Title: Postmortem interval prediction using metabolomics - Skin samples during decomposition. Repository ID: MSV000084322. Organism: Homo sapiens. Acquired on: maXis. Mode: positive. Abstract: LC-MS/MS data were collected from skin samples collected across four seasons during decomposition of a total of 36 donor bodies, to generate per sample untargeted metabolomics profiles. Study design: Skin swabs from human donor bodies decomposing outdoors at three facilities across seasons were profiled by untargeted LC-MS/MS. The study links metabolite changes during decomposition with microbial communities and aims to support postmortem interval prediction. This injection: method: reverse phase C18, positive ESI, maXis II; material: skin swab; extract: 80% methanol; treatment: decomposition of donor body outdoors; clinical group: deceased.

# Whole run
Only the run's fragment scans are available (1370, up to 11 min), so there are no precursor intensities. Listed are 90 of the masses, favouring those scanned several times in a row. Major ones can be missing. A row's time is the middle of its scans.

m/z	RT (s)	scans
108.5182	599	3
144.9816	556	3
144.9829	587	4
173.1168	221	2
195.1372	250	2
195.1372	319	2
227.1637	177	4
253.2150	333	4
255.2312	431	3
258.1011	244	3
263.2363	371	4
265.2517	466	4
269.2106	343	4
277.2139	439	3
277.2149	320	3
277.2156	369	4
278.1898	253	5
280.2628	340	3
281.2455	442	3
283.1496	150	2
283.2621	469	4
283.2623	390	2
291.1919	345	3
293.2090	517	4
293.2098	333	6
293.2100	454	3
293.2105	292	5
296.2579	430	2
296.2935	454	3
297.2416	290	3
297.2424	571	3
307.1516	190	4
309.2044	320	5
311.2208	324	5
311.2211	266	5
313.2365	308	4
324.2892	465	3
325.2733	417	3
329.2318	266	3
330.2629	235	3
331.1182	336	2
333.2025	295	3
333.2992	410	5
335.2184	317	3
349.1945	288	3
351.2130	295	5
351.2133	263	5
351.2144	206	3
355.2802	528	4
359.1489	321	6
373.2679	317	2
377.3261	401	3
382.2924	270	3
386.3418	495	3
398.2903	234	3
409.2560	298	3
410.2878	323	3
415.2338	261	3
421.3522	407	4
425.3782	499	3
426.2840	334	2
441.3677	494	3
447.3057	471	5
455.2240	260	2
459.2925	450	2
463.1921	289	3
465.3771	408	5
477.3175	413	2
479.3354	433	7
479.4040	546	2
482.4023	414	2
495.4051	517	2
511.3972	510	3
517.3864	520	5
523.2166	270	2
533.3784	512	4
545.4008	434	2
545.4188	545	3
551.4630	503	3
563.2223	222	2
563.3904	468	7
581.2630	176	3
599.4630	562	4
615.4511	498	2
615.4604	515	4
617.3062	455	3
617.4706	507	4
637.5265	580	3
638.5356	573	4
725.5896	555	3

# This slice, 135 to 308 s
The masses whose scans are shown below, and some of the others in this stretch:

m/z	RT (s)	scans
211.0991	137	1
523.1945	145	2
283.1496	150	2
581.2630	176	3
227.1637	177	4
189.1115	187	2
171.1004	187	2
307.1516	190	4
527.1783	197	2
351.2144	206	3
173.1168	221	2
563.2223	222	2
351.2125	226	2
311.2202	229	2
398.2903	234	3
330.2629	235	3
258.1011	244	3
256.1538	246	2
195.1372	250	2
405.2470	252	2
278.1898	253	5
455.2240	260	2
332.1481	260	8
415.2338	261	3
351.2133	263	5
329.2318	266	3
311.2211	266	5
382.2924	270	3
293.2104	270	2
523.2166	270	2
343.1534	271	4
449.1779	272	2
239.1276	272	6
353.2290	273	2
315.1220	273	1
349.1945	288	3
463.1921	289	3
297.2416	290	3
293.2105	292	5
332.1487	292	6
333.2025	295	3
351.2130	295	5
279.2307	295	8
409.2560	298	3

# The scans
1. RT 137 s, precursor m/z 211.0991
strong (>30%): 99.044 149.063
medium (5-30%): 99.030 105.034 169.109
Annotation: Candidate ion formulas, none certain: C8H19O4S+ 0.09.

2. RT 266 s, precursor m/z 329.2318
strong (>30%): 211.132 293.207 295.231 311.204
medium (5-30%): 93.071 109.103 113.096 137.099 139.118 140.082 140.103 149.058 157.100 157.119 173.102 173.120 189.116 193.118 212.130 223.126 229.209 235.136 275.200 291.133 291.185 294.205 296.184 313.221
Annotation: Best ion formula, uncertain: C18H33O5+. A better scan would help confirm this. Much of the strong signal is not assigned to this ion.

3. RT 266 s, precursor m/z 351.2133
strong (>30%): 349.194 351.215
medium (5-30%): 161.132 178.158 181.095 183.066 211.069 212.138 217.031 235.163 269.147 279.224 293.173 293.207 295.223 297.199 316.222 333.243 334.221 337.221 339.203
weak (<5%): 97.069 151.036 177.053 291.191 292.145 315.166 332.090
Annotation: Best ion formula, uncertain: C20H31O5+. A better scan would help confirm this.

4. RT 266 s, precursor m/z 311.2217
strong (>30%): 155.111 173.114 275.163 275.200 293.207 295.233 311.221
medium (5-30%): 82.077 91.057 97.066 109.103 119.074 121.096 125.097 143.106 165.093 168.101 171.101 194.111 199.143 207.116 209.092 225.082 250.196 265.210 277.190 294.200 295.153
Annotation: Best ion formula, uncertain: C18H31O4+. Much of the strong signal is not assigned to this ion.

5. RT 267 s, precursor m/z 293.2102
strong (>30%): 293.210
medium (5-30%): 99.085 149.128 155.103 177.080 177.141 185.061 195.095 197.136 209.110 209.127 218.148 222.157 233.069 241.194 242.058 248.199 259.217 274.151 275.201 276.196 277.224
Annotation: The ion is C18H29O3+. A better scan would help confirm this. Much of the strong signal is not assigned to this ion.

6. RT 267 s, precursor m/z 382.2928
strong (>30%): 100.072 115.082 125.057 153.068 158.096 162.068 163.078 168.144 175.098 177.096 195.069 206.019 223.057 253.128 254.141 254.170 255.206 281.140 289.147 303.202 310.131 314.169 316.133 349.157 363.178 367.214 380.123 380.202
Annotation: Best ion formula, uncertain: C22H40NO4+. A better scan would help confirm this. Much of the strong signal is not assigned to this ion.

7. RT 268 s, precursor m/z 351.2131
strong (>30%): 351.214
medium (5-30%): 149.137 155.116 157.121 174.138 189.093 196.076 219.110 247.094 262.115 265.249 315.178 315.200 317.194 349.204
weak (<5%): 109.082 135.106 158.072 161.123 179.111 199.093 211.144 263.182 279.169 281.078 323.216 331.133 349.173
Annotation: Best ion formula, uncertain: C20H31O5+. A better scan would help confirm this.

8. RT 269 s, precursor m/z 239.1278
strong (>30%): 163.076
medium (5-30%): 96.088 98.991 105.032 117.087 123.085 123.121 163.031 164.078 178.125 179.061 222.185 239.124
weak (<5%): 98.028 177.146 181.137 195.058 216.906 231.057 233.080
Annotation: Likely formula C13H18O4 ([M+H]+, ion C13H19O4+). Confidence 0.93. Likely class: Benzene and substituted derivatives. A better scan would help confirm this.
Structure candidates for C13H18O4 [M+H]+, most likely first:
- 1-(2-hydroxypropoxy)propan-2-yl benzoate, CC(O)COCC(C)OC(=O)c1ccccc1: 0.17
- 1-(1-hydroxypropan-2-yloxy)propan-2-yl benzoate, CC(CO)OCC(C)OC(=O)c1ccccc1: 0.08
- 2-(2-hydroxypropoxy)propyl benzoate, CC(O)COC(C)COC(=O)c1ccccc1: 0.08
- 3-(3-hydroxypropoxy)propyl benzoate, O=C(OCCCOCCCO)c1ccccc1: 0.05
- 2-(1-hydroxypropan-2-yloxy)propyl benzoate, CC(CO)OC(C)COC(=O)c1ccccc1: 0.04
- other: 0.58
Annotated peaks:
- 105.032: C7H5O+
- 163.076: C10H11O2+ (C3H8O2 lost)

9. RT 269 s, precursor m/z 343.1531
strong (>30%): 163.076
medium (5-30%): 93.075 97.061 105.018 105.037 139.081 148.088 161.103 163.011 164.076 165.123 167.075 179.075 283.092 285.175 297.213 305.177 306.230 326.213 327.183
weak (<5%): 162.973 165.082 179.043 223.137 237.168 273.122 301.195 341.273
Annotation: Likely Di(propylene glycol) dibenzoate, CC(COCC(C)OC(=O)c1ccccc1)OC(=O)c1ccccc1 or a close isomer (C20H22O5, [M+H]+). Confidence 0.75.
Structure candidates for C20H22O5 [M+H]+, most likely first:
- Di(propylene glycol) dibenzoate, CC(COCC(C)OC(=O)c1ccccc1)OC(=O)c1ccccc1: 0.43
- 3-(3-benzoyloxypropoxy)propyl benzoate, O=C(OCCCOCCCOC(=O)c1ccccc1)c1ccccc1: 0.04
- 2-(2-benzoyloxypropoxy)propyl benzoate, CC(COC(=O)c1ccccc1)OCC(C)OC(=O)c1ccccc1: 0.03
- other: 0.50
Annotated peaks:
- 105.018: C3H5O4+
- 163.076: C10H11O2+

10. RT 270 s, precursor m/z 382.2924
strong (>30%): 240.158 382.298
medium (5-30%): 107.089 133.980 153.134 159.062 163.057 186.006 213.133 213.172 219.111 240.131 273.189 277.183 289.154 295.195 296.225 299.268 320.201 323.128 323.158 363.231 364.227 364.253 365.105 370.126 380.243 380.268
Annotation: Best ion formula, uncertain: C22H40NO4+. A better scan would help confirm this. Much of the strong signal is not assigned to this ion.

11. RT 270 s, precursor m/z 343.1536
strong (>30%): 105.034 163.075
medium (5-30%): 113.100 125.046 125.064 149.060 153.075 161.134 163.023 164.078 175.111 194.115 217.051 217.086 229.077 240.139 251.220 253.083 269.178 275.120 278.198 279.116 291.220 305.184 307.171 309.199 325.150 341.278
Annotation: Likely Di(propylene glycol) dibenzoate, CC(COCC(C)OC(=O)c1ccccc1)OC(=O)c1ccccc1 or a close isomer (C20H22O5, [M+H]+). Confidence 0.75. Likely class: Benzene and substituted derivatives.
Structure candidates for C20H22O5 [M+H]+, most likely first:
- Di(propylene glycol) dibenzoate, CC(COCC(C)OC(=O)c1ccccc1)OC(=O)c1ccccc1: 0.45
- 2-(2-benzoyloxypropoxy)propyl benzoate, CC(COC(=O)c1ccccc1)OCC(C)OC(=O)c1ccccc1: 0.08
- 3-(3-benzoyloxypropoxy)propyl benzoate, O=C(OCCCOCCCOC(=O)c1ccccc1)c1ccccc1: 0.07
- other: 0.40
Annotated peaks:
- 105.034: C7H5O+
- 125.046: C3H9O5+
- 149.060: C9H9O2+
- 153.075: C5H13O5+
- 161.134: C12H17+
- 163.075: C10H11O2+
- 175.111: C12H15O+
- 217.051: C12H9O4+
- 217.086: C13H13O3+

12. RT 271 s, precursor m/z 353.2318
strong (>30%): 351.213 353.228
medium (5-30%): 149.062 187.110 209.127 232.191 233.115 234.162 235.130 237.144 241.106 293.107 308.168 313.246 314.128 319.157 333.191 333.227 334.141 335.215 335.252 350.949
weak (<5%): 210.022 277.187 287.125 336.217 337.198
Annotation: Best ion formula, uncertain: C20H33O5+. A better scan would help confirm this.

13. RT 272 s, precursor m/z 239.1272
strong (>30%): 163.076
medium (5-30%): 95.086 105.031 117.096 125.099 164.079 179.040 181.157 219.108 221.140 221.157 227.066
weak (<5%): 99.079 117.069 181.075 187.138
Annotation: Likely formula C13H18O4 ([M+H]+, ion C13H19O4+). Confidence 0.93. Likely class: Benzene and substituted derivatives. A better scan would help confirm this.
Structure candidates for C13H18O4 [M+H]+, most likely first:
- 1-(2-hydroxypropoxy)propan-2-yl benzoate, CC(O)COCC(C)OC(=O)c1ccccc1: 0.17
- 1-(1-hydroxypropan-2-yloxy)propan-2-yl benzoate, CC(CO)OCC(C)OC(=O)c1ccccc1: 0.08
- 2-(2-hydroxypropoxy)propyl benzoate, CC(O)COC(C)COC(=O)c1ccccc1: 0.08
- 3-(3-hydroxypropoxy)propyl benzoate, O=C(OCCCOCCCO)c1ccccc1: 0.05
- 2-(1-hydroxypropan-2-yloxy)propyl benzoate, CC(CO)OC(C)COC(=O)c1ccccc1: 0.04
- other: 0.58
Annotated peaks:
- 95.086: C7H11+
- 117.069: C9H9+
- 163.076: C10H11O2+ (C3H8O2 lost)

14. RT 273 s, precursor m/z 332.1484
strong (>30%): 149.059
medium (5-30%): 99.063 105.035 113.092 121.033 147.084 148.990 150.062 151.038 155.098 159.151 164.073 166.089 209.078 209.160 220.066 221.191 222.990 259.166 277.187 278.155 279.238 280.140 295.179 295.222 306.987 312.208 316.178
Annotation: Best ion formula, uncertain: C18H22NO5+. Much of the strong signal is not assigned to this ion.

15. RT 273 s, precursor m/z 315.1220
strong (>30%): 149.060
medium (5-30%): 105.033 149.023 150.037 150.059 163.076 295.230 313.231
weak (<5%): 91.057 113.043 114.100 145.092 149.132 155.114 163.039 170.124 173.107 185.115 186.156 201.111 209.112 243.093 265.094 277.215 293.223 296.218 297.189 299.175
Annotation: Tentatively Diethylene glycol dibenzoate, O=C(OCCOCCOC(=O)c1ccccc1)c1ccccc1 or a related isomer (C18H18O5, [M+H]+). Confidence 0.58.
Structure candidates for C18H18O5 [M+H]+, most likely first:
- Diethylene glycol dibenzoate, O=C(OCCOCCOC(=O)c1ccccc1)c1ccccc1: 0.43
- other: 0.57
Annotated peaks:
- 105.033: C7H5O+
- 149.023: C8H5O3+
- 149.060: C9H9O2+
- 163.076: C10H11O2+

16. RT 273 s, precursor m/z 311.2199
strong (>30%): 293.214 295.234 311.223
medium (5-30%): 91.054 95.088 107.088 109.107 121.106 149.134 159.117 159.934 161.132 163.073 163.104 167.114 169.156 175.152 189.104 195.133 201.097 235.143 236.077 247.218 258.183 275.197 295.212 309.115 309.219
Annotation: Best ion formula, uncertain: C18H31O4+. Much of the strong signal is not assigned to this ion.

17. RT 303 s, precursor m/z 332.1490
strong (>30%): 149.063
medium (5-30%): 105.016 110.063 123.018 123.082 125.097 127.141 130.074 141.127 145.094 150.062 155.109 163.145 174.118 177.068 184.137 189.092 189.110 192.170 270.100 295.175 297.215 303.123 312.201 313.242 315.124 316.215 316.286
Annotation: Best ion formula, uncertain: C18H22NO5+. A better scan would help confirm this. Much of the strong signal is not assigned to this ion.

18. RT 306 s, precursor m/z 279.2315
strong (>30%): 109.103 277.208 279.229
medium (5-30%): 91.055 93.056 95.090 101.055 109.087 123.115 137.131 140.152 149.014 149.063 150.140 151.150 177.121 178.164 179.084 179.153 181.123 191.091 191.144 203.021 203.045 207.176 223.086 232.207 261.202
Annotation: The ion is C18H31O2+. A better scan would help confirm this. Much of the strong signal is not assigned to this ion.

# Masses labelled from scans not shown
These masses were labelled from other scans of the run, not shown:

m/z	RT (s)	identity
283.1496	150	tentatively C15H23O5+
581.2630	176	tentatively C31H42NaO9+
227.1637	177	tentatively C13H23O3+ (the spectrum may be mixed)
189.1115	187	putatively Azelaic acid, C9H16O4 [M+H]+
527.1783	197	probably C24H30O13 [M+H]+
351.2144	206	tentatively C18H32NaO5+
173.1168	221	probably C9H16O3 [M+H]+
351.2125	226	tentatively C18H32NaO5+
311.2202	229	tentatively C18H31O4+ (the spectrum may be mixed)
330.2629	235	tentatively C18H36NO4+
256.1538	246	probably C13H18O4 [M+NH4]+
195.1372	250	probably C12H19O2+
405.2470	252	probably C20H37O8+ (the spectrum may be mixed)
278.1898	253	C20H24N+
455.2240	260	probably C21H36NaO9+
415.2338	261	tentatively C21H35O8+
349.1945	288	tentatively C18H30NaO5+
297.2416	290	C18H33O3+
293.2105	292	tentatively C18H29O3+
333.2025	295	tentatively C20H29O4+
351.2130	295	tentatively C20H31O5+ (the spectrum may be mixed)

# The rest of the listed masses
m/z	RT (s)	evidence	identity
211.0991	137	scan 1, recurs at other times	unassigned (perhaps background, or a peak's tail)
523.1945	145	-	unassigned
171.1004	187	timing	probably [M+H-H2O]+ of the molecule that gives 189.1115 (putatively Azelaic acid)
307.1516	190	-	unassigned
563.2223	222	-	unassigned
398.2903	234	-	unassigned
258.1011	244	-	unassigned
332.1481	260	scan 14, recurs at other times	tentatively C18H22NO5+ (the spectrum may be mixed) (perhaps background, or a peak's tail)
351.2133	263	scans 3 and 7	tentatively C20H31O5+
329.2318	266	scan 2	tentatively C18H33O5+ (the spectrum may be mixed)
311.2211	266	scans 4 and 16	tentatively C18H31O4+ (the spectrum may be mixed)
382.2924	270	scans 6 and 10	tentatively C22H40NO4+ (the spectrum may be mixed)
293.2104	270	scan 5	probably C18H29O3+ (the spectrum may be mixed)
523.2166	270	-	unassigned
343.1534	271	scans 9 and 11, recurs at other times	likely Di(propylene glycol) dibenzoate or an isomer, C20H22O5 [M+H]+, usually a lab contaminant (perhaps background, or a peak's tail)
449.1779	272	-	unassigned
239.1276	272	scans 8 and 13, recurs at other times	probably C13H18O4 [M+H]+ (perhaps background, or a peak's tail)
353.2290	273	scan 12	tentatively C20H33O5+
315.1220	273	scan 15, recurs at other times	tentatively Diethylene glycol dibenzoate or an isomer, C18H18O5 [M+H]+, usually a lab contaminant (perhaps background, or a peak's tail)
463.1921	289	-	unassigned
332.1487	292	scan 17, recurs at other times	tentatively C18H22NO5+ (the spectrum may be mixed) (perhaps background, or a peak's tail)
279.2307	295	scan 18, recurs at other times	probably C18H31O2+ (the spectrum may be mixed) (perhaps background, or a peak's tail)
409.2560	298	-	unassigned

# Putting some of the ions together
- At 187 s, 2 masses probably come from one molecule, putatively Azelaic acid (C9H16O4): 189.1115 [M+H]+ and 171.1004 [M+H-H2O]+.